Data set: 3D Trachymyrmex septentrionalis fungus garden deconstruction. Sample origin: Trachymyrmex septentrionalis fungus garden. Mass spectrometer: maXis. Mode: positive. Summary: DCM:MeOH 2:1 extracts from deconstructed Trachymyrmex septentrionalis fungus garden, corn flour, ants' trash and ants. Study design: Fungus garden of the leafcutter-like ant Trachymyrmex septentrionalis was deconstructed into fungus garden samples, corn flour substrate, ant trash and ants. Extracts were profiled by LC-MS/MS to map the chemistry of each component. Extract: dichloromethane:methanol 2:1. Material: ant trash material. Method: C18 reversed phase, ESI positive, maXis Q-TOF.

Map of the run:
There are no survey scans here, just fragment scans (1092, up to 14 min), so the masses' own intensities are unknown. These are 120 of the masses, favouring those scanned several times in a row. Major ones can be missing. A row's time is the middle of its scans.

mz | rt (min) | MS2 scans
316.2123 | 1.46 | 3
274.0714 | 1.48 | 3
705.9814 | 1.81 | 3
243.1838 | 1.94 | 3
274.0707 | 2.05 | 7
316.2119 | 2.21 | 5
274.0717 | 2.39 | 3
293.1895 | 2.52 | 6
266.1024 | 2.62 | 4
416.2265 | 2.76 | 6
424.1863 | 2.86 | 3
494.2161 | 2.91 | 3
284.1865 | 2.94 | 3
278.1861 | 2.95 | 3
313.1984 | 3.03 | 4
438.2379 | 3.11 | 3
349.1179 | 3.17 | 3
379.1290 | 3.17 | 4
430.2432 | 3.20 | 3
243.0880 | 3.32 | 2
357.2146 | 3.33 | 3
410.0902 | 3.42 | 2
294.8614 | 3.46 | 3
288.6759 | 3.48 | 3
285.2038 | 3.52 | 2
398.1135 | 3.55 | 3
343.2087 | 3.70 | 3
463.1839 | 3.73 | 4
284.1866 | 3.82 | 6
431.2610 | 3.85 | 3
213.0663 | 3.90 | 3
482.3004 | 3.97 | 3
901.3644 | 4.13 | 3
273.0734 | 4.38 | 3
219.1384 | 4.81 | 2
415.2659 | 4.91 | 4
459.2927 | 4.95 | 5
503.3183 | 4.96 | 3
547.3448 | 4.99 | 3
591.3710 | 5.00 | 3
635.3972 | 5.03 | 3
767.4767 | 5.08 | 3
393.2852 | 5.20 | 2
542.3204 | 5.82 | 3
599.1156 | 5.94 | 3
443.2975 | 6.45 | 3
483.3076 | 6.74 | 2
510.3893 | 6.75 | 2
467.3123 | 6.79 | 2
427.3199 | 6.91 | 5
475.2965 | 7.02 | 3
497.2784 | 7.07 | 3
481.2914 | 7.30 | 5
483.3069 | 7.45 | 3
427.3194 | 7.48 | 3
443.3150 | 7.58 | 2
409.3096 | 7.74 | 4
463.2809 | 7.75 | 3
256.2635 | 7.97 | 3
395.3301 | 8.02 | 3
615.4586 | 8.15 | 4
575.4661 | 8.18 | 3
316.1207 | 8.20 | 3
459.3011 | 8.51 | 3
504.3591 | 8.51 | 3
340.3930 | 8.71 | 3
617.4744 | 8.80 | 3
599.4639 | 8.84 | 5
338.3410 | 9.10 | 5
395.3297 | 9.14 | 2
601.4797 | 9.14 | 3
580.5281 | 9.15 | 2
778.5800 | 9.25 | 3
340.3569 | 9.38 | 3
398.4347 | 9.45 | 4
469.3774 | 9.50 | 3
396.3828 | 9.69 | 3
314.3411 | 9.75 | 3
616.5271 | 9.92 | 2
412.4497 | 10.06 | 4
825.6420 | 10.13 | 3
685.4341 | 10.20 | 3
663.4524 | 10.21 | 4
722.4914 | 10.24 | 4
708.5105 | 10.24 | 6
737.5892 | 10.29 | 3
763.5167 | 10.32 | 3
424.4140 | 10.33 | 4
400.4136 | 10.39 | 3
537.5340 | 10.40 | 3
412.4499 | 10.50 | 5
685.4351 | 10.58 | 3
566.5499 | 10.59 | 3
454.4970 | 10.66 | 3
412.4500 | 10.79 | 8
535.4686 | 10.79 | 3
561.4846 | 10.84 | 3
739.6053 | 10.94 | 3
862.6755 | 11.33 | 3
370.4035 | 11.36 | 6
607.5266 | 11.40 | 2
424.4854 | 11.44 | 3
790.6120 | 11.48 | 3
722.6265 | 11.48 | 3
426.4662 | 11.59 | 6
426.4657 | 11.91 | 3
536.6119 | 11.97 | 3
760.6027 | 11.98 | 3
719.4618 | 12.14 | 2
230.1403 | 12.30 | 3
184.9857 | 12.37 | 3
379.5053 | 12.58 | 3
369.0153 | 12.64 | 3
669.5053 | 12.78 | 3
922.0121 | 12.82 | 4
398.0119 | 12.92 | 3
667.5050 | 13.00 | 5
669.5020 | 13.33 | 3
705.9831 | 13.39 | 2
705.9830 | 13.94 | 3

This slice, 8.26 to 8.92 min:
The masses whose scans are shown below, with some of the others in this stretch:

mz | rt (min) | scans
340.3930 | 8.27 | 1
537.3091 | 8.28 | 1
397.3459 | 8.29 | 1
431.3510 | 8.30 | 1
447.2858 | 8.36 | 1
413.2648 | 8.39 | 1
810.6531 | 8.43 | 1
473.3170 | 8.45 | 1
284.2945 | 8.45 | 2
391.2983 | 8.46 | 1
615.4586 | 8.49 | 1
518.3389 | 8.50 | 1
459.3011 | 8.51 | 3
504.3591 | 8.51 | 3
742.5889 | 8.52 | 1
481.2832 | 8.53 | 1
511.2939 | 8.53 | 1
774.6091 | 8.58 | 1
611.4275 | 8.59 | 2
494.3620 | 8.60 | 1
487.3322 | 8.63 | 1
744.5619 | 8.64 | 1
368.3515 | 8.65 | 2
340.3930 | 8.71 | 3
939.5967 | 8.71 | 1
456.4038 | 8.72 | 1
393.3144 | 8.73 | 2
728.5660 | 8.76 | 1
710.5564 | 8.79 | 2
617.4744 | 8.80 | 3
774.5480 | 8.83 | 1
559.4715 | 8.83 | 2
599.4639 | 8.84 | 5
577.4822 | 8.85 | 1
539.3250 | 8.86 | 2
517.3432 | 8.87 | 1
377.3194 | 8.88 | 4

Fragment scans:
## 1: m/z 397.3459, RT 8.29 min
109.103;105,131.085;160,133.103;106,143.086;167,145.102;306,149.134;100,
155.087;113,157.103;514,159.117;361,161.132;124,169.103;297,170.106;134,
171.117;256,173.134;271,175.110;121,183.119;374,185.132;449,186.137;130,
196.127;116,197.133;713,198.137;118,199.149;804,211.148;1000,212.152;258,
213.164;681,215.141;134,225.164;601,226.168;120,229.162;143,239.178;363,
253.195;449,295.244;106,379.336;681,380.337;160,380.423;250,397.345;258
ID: The ion is C28H45O+. Confidence 1.00.
Peak assignments:
  m/z 131.085 C10H11+
  m/z 133.103 C10H13+
  m/z 143.086 C11H11+
  m/z 145.102 C11H13+
  m/z 155.087 C12H11+
  m/z 157.103 C12H13+
  m/z 159.117 C12H15+
  m/z 169.103 C13H13+
  m/z 171.117 C13H15+
  m/z 173.134 C13H17+
  m/z 185.132 C14H17+
  m/z 196.127 C15H16+•
  m/z 197.133 C15H17+
  m/z 199.149 C15H19+
  m/z 211.148 C16H19+
  m/z 213.164 C16H21+
  m/z 225.164 C17H21+
  m/z 253.195 C19H25+
  m/z 295.244 C22H31+
  m/z 379.336 C28H43+ (H2O lost)
  m/z 397.345 C28H45O+ (precursor)

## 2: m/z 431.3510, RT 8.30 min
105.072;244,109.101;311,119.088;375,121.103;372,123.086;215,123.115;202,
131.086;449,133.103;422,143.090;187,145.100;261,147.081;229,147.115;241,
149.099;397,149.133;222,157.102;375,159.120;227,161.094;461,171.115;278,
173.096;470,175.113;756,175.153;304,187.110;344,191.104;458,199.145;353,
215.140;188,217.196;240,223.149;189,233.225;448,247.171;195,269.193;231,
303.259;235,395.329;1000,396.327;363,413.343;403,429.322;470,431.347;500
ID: Mass differences fit H2O to 413.343. By mass alone: 157.102 C12H13+, 149.133 C11H17+, 131.086 C10H11+, 109.101 C8H13+. Formula: undetermined. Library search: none.

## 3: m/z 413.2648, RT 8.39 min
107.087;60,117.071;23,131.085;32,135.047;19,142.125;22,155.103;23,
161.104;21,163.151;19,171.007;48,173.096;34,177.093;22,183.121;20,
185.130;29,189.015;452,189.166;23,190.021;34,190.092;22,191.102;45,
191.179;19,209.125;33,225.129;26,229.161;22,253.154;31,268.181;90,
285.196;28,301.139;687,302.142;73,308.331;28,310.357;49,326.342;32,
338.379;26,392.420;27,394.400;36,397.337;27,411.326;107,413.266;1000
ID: Ion C24H38NaO4+, likely [M+Na]+ of C24H38O4; structure open.

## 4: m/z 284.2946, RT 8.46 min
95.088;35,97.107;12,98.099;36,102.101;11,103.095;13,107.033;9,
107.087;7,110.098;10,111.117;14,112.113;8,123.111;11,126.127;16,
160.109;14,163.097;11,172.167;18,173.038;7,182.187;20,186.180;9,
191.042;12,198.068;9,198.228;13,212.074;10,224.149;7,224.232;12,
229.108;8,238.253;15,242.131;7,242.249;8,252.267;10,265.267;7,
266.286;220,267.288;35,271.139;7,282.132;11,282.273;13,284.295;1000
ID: Ion C18H38NO+, likely [M+H]+ of C18H37NO; structure open. This scan alone may not settle the call. Confidence 0.81.
Peak assignments:
  m/z 111.117 C8H15+
  m/z 238.253 C16H32N+ (C2H6O lost)
  m/z 266.286 C18H36N+ (H2O lost)
  m/z 284.295 C18H38NO+ (precursor)

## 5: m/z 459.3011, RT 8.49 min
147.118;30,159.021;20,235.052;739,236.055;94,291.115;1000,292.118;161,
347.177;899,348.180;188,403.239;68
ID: Ion C28H44O3P+, likely [M+H]+ of C28H43O3P; structure open. Confidence 0.91.
Peak assignments:
  m/z 235.052 C12H12O3P+
  m/z 291.115 C16H20O3P+
  m/z 347.177 C20H28O3P+
  m/z 403.239 C24H36O3P+ (C4H8 lost)
Candidates for C28H43O3P [M+H]+, with the chance of each:
  bis(2,4-ditert-butylphenyl) hydrogen phosphite, CC(C)(C)c1ccc(OP(O)Oc2ccc(C(C)(C)C)cc2C(C)(C)C)c(C(C)(C)C)c1 49%
  bis(3,5-ditert-butylphenyl) hydrogen phosphite, CC(C)(C)c1cc(OP(O)Oc2cc(C(C)(C)C)cc(C(C)(C)C)c2)cc(C(C)(C)C)c1 3%
  bis(3,4-ditert-butylphenyl) hydrogen phosphite, CC(C)(C)c1ccc(OP(O)Oc2ccc(C(C)(C)C)c(C(C)(C)C)c2)cc1C(C)(C)C 3%
  none of these 45%

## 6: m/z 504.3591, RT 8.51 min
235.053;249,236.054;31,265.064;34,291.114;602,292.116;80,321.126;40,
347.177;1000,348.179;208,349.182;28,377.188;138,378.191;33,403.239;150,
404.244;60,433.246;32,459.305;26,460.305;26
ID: [M+NH4]+ of C30H47O3P; best candidate, uncertain: bis(2,4-ditert-butylphenyl) ethyl phosphite, CCOP(Oc1ccc(C(C)(C)C)cc1C(C)(C)C)Oc1ccc(C(C)(C)C)cc1C(C)(C)C. This scan alone may not settle the call. Confidence 0.58.
Peak assignments:
  m/z 235.053 C12H12O3P+
  m/z 291.114 C16H20O3P+
  m/z 347.177 C20H28O3P+
  m/z 403.239 C24H36O3P+
Candidates for C30H47O3P [M+NH4]+, with the chance of each:
  bis(2,4-ditert-butylphenyl) ethyl phosphite, CCOP(Oc1ccc(C(C)(C)C)cc1C(C)(C)C)Oc1ccc(C(C)(C)C)cc1C(C)(C)C 58%
  none of these 42%

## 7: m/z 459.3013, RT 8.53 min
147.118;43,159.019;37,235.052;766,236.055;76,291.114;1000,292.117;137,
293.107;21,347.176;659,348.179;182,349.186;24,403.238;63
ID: Ion C28H44O3P+, likely [M+H]+ of C28H43O3P; structure open. Confidence 0.91. Likely class: Benzene and substituted derivatives.
Peak assignments:
  m/z 147.118 C11H15+
  m/z 235.052 C12H12O3P+
  m/z 291.114 C16H20O3P+
  m/z 347.176 C20H28O3P+
Candidates for C28H43O3P [M+H]+, with the chance of each:
  bis(2,4-ditert-butylphenyl) hydrogen phosphite, CC(C)(C)c1ccc(OP(O)Oc2ccc(C(C)(C)C)cc2C(C)(C)C)c(C(C)(C)C)c1 49%
  bis(3,5-ditert-butylphenyl) hydrogen phosphite, CC(C)(C)c1cc(OP(O)Oc2cc(C(C)(C)C)cc(C(C)(C)C)c2)cc(C(C)(C)C)c1 3%
  bis(3,4-ditert-butylphenyl) hydrogen phosphite, CC(C)(C)c1ccc(OP(O)Oc2ccc(C(C)(C)C)c(C(C)(C)C)c2)cc1C(C)(C)C 3%
  none of these 45%

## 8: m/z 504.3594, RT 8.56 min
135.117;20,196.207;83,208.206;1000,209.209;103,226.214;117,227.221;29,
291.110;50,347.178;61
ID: Tentative composition C30H51NO3P+. This scan alone may not settle the call. Confidence 0.73.
Peak assignments:
  m/z 196.207 C13H26N+
  m/z 208.206 C14H26N+
  m/z 347.178 C20H28O3P+

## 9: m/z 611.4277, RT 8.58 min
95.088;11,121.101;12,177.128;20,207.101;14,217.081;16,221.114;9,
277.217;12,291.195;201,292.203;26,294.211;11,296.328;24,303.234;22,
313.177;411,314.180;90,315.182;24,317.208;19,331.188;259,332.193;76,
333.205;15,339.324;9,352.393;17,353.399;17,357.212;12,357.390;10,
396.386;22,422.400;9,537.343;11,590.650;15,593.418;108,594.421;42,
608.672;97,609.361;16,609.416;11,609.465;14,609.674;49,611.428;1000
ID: Ion C36H60NaO6+, likely [M+Na]+ of C36H60O6; structure open. Confidence 0.84.
Peak assignments:
  m/z 177.128 C12H17O+
  m/z 303.234 C20H31O2+
  m/z 313.177 C18H26NaO3+
  m/z 317.208 C18H30NaO3+
  m/z 331.188 C18H28NaO4+
  m/z 593.418 C36H58NaO5+ (H2O lost)
  m/z 611.428 C36H60NaO6+ (precursor)
Candidates for C36H60O6 [M+Na]+, with the chance of each:
  CCCCCC=CCC=CCCCCCCCC(=O)OOC(=O)C1(CCCCCCC=CCC=CCCCCC)OO1 11%
  CCCCCCCCCCCCCC=CC=CC(=O)OOC(=O)c1ooc1C=CCCCCCCCCCCCCC 5%
  none of these 84%

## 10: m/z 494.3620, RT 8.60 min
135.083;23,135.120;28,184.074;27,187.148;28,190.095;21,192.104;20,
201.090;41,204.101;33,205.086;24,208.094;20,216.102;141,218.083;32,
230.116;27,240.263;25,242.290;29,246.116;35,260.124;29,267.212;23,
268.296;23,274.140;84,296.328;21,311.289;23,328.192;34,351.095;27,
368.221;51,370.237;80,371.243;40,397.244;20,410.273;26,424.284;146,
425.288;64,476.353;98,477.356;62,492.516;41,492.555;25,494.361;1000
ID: Mass differences fit H2O to 476.353. Candidate ion formulas, none certain: C25H53NO6P+ 0.66. The first would be C25H52NO6P as [M+H]+. If C25H53NO6P+: peaks explained: 476.353 C25H51NO5P+, 424.284 C20H43NO6P+, 370.237 C16H37NO6P+, 368.221 C16H35NO6P+, 328.192 C13H31NO6P+, 267.212 C20H27+, 230.116 C7H21NO5P+, 205.086 C12H13O3+, 201.090 C6H18O5P+, 187.148 C14H19+, 184.074 C5H15NO4P+. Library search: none.

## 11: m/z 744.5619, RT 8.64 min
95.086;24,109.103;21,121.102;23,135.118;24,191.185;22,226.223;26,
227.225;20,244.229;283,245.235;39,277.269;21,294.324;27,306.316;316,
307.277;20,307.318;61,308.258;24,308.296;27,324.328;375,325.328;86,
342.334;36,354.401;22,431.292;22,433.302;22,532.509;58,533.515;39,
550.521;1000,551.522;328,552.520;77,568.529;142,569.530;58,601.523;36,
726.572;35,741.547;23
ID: Ion C41H78NO10+, likely [M+H]+ of C41H77NO10; structure open. Confidence 0.88.
Peak assignments:
  m/z 244.229 C14H30NO2+
  m/z 306.316 C21H40N+
  m/z 324.328 C21H42NO+
  m/z 532.509 C35H66NO2+
  m/z 550.521 C35H68NO3+
  m/z 568.529 C35H70NO4+
  m/z 569.530 C39H69O2+
Candidates for C41H77NO10 [M+H]+, with the chance of each:
  CCCCCCCCCCCCC(O)C(=O)NC(COC1OC(C(=O)O)C(O)C(O)C1O)C(O)CCCCCCCCCC1CC1CCCCCC 49%
  none of these 51%

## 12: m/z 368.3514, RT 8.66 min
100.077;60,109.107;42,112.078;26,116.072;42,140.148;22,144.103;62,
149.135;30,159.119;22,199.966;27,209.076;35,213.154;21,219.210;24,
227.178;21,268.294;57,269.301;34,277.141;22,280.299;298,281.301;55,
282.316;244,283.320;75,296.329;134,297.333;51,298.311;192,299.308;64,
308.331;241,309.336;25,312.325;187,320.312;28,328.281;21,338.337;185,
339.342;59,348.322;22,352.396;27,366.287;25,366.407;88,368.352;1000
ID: The ion is C23H46NO2+. This scan alone may not settle the call. Confidence 0.91.
Peak assignments:
  m/z 100.077 C5H10NO+
  m/z 116.072 C5H10NO2+
  m/z 144.103 C7H14NO2+
  m/z 280.299 C19H38N+ (C4H8O2 lost)
  m/z 282.316 C19H40N+ (C4H6O2 lost)
  m/z 298.311 C19H40NO+ (C4H6O lost)
  m/z 308.331 C21H42N+ (C2H4O2 lost)
  m/z 312.325 C20H42NO+ (C3H4O lost)
  m/z 368.352 C23H46NO2+ (precursor)

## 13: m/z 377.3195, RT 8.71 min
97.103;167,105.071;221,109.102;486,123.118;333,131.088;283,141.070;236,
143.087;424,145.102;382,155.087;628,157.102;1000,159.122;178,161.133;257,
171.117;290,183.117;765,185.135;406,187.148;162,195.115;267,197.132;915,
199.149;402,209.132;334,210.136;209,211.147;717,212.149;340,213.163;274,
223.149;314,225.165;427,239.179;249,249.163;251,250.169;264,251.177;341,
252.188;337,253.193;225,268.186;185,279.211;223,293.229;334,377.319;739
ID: Candidate ion formulas, none certain: C28H41+ 0.61. If C28H41+: peaks explained: 293.229 C22H29+, 279.211 C21H27+, 249.163 C19H21+, 239.179 C18H23+, 225.165 C17H21+, 223.149 C17H19+, 213.163 C16H21+, 209.132 C16H17+, 199.149 C15H19+, 197.132 C15H17+, 187.148 C14H19+, 183.117 C14H15+, 171.117 C13H15+, 161.133 C12H17+, 157.102 C12H13+, 155.087 C12H11+, 145.102 C11H13+, 143.087 C11H11+, 141.070 C11H9+, 123.118 C9H15+, 109.102 C8H13+, 105.071 C8H9+. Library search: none.

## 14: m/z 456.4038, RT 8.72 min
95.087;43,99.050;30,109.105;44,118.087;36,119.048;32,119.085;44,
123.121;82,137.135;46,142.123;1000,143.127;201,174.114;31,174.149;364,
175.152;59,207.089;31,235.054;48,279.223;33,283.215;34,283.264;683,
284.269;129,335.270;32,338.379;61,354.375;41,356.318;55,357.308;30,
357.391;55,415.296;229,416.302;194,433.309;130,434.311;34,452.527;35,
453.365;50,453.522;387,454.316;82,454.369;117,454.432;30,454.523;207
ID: The ion is C27H54NO4+. Confidence 0.93.
Peak assignments:
  m/z 119.085 C9H11+
  m/z 142.123 C8H16NO+
  m/z 174.149 C9H20NO2+
  m/z 283.264 C18H35O2+
  m/z 338.379 C23H48N+
  m/z 354.375 C23H48NO+
  m/z 356.318 C21H42NO3+

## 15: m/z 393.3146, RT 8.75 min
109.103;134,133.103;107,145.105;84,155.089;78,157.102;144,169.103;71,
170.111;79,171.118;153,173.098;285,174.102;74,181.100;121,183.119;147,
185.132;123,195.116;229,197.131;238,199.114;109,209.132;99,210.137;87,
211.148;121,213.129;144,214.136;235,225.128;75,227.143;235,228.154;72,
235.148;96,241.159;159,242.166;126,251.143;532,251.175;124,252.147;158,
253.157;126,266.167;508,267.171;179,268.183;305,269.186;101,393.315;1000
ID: Tentative composition C28H41O+. Confidence 0.60.
Peak assignments:
  m/z 157.102 C12H13+
  m/z 171.118 C13H15+
  m/z 185.132 C14H17+
  m/z 195.116 C15H15+
  m/z 209.132 C16H17+
  m/z 211.148 C16H19+
  m/z 213.129 C15H17O+
  m/z 214.136 C15H18O+•
  m/z 225.128 C16H17O+
  m/z 227.143 C16H19O+
  m/z 235.148 C18H19+
  m/z 241.159 C17H21O+
  m/z 242.166 C17H22O+•
  m/z 251.143 C18H19O+
  m/z 266.167 C19H22O+•
  m/z 268.183 C19H24O+•
  m/z 393.315 C28H41O+ (precursor)
Candidates, with the chance of each:
  C=C1CCC(O)CC1=CC=C1C=CCC2(C)C1CCC2C(C)C=CC(=C)C(C)C as [M+H]+ 6%
  Ananstrep C, CC(C)C(C)C=CC(C)C1CCC2C3=C(CCC21C)C1(C)CCC(O)CC12OC2C3O as [M+H-2H2O]+ 5%
  C=C1C(=CC=C2CCCC3(C)C2CCC3C(C)C=CC=CC=O)CC(C)CC1C as [M+H]+ 4%
  C=C(C=CC(C)C1CCC2C3=CC=C4CCCCC4(C)C3CCC21C)C(C)C=O as [M+H]+ 3%
  none of these 82%

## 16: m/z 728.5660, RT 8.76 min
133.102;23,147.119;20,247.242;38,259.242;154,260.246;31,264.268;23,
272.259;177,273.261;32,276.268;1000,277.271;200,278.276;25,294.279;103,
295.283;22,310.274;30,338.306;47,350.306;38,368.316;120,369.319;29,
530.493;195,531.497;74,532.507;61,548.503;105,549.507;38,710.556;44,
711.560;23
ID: Lipid HexCer 35:2;O3 (C41H77NO9, [M+H]+); chains and positions are not fixed. Confidence 0.96.
Peak assignments:
  m/z 259.242 C19H31+
  m/z 272.259 C16H34NO2+
  m/z 276.268 C19H34N+
  m/z 294.279 C19H36NO+
  m/z 338.306 C21H40NO2+
  m/z 368.316 C22H42NO3+
  m/z 530.493 C35H64NO2+
  m/z 532.507 C35H66NO2+
  m/z 548.503 C35H66NO3+
  m/z 710.556 C41H76NO8+ (H2O lost)

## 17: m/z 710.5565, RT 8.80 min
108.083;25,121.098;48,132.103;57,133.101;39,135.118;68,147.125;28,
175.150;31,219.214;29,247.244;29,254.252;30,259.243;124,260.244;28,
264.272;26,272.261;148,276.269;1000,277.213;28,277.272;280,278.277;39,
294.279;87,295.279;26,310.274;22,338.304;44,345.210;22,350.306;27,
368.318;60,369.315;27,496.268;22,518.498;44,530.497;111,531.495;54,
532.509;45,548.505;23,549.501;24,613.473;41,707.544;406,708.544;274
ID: Elutes with scan 16, and together they fit one molecule, C41H77NO9, as [M+H]+ there and [M+H-H2O]+ here. That would make the ion C41H76NO8+.
Peak assignments:
  m/z 132.103 C6H14NO2+
  m/z 135.118 C10H15+
  m/z 259.243 C19H31+
  m/z 272.261 C16H34NO2+
  m/z 276.269 C19H34N+
  m/z 294.279 C19H36NO+
  m/z 338.304 C21H40NO2+
  m/z 368.318 C22H42NO3+
  m/z 518.498 C34H64NO2+
  m/z 530.497 C35H64NO2+
  m/z 531.495 C39H63+
  m/z 532.509 C35H66NO2+

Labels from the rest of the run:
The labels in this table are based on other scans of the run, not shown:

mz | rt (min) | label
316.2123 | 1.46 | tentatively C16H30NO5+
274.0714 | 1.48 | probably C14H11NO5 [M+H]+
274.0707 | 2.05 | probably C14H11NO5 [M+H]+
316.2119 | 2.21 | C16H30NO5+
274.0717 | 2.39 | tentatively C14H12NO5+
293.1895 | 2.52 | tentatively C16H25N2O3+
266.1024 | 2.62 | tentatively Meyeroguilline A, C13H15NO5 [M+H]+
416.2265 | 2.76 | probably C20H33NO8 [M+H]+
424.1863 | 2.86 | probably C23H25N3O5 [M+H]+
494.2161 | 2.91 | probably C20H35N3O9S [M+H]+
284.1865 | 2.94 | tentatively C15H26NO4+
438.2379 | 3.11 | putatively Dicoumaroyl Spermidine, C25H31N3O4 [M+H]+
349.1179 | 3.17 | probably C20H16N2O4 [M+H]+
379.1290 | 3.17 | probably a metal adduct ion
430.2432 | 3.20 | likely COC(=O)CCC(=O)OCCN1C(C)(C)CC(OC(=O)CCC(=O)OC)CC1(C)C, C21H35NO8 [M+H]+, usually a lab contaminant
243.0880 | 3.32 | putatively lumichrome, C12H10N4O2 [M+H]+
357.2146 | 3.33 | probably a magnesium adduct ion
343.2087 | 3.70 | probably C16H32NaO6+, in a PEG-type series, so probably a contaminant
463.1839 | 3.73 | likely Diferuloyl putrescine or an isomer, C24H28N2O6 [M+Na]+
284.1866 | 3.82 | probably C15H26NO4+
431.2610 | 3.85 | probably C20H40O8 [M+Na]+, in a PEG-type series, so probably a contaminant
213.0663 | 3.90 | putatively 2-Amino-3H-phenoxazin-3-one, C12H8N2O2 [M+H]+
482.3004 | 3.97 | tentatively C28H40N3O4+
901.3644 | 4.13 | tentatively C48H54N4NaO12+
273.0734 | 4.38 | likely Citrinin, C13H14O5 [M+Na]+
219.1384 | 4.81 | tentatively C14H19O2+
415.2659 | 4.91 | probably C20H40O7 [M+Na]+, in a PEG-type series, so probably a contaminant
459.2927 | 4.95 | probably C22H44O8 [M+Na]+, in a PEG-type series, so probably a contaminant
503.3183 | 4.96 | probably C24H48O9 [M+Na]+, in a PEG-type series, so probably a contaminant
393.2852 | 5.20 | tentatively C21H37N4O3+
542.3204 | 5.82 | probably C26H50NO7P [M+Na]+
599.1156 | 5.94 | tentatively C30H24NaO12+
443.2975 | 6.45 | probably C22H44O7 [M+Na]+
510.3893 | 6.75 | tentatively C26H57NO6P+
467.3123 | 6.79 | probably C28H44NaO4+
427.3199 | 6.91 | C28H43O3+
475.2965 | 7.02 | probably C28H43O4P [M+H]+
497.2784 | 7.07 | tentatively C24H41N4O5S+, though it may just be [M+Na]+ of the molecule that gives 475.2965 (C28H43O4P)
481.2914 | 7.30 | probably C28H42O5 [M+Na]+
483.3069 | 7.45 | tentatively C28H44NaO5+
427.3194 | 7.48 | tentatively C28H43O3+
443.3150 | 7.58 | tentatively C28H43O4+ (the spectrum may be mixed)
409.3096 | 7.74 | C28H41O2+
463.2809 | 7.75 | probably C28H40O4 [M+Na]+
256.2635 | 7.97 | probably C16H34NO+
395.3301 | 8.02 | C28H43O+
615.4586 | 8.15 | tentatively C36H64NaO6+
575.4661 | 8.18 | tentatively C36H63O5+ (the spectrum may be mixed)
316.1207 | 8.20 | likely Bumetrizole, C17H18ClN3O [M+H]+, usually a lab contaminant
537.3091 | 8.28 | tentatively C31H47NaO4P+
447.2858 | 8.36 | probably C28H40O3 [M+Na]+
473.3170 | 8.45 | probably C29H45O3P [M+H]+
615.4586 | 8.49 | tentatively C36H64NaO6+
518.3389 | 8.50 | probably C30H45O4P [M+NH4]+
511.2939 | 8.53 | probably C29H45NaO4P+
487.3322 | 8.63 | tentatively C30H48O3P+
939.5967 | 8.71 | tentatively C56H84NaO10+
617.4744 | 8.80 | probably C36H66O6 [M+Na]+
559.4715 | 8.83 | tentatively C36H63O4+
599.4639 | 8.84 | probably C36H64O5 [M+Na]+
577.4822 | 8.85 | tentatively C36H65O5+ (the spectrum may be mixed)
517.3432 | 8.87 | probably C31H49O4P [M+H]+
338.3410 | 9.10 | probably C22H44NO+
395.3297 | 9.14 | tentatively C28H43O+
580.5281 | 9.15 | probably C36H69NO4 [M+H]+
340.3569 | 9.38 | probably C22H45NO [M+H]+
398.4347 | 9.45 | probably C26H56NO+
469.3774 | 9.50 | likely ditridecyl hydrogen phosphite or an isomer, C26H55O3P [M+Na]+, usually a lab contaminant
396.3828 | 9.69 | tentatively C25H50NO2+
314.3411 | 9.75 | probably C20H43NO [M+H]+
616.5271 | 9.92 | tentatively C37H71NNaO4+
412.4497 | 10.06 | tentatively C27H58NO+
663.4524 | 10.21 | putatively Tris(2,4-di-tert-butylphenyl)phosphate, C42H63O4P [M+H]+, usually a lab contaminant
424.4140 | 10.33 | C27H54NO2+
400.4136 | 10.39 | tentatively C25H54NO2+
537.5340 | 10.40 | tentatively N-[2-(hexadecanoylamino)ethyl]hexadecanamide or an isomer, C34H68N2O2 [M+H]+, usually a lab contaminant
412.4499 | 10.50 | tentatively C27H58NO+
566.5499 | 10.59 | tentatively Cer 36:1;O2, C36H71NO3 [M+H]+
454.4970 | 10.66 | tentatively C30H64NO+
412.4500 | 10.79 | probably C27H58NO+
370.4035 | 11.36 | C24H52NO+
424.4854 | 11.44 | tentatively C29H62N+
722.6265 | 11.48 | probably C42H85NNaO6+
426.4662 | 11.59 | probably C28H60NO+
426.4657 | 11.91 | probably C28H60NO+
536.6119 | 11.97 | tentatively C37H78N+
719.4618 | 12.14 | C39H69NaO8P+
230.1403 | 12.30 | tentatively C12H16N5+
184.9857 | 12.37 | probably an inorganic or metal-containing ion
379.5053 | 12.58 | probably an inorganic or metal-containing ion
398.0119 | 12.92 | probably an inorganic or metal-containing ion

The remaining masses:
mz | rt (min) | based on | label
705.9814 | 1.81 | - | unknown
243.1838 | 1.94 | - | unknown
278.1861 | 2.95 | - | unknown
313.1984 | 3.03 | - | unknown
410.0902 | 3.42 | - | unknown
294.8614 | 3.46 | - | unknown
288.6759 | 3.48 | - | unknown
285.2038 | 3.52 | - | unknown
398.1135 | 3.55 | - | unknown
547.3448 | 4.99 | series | probably an ethoxylated polymer, one of a series with steps of C2H4O
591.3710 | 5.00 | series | probably an ethoxylated polymer, one of a series with steps of C2H4O
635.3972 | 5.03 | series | probably an ethoxylated polymer, one of a series with steps of C2H4O
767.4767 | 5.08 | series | probably an ethoxylated polymer, one of a series with steps of C2H4O
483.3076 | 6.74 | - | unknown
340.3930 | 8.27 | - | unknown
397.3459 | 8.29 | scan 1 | C28H45O+
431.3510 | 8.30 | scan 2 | unknown
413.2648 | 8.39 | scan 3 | probably C24H38O4 [M+Na]+
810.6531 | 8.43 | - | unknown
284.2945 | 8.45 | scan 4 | probably C18H37NO [M+H]+
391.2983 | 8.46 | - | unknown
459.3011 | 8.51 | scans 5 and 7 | probably C28H43O3P [M+H]+
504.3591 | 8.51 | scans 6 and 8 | tentatively bis(2,4-ditert-butylphenyl) ethyl phosphite, C30H47O3P [M+NH4]+, usually a lab contaminant
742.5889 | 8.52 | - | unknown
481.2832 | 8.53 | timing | probably [M+Na]+ of the molecule that gives 459.3011 (C28H43O3P)
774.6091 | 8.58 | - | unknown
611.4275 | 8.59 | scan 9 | probably C36H60O6 [M+Na]+
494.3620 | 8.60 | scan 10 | unknown
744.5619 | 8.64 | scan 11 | probably C41H77NO10 [M+H]+
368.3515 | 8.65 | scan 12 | probably C23H46NO2+
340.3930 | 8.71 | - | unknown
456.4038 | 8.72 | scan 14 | C27H54NO4+
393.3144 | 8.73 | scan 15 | tentatively C28H41O+
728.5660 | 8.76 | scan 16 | HexCer 35:2;O3, C41H77NO9 [M+H]+
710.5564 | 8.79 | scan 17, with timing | probably [M+H-H2O]+ of the molecule that gives 728.5660 (HexCer 35:2;O3)
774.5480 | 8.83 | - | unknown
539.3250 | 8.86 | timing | probably [M+Na]+ of the molecule that gives 517.3432 (C31H49O4P)
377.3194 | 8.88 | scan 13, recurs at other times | unknown (perhaps background, or a peak's tail)
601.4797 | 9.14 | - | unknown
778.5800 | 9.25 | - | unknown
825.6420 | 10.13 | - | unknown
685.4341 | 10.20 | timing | probably [M+Na]+ of the molecule that gives 663.4524 (putatively Tris(2,4-di-tert-butylphenyl)phosphate), usually a lab contaminant
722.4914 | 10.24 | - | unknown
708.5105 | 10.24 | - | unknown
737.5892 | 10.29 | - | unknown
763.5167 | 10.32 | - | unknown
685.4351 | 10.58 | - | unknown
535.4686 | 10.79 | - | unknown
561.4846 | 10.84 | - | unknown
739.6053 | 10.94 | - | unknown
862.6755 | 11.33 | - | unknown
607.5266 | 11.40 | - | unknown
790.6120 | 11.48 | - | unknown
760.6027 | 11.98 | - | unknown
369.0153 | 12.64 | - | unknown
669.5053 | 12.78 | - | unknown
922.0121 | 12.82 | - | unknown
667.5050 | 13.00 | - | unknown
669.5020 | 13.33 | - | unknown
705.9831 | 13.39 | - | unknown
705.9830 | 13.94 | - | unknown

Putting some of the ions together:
- At 8.51 min, 2 masses probably come from one molecule, C28H43O3P: 459.3011 [M+H]+ and 481.2832 [M+Na]+.
- At 8.76 min, 2 masses probably come from one molecule, HexCer 35:2;O3 (C41H77NO9): 728.5660 [M+H]+ and 710.5564 [M+H-H2O]+.
- At 8.87 min, 2 masses probably come from one molecule, C31H49O4P: 517.3432 [M+H]+ and 539.3250 [M+Na]+.
- At 10.21 min, 2 masses probably come from one molecule, putatively Tris(2,4-di-tert-butylphenyl)phosphate (C42H63O4P), usually a lab contaminant: 663.4524 [M+H]+ and 685.4341 [M+Na]+.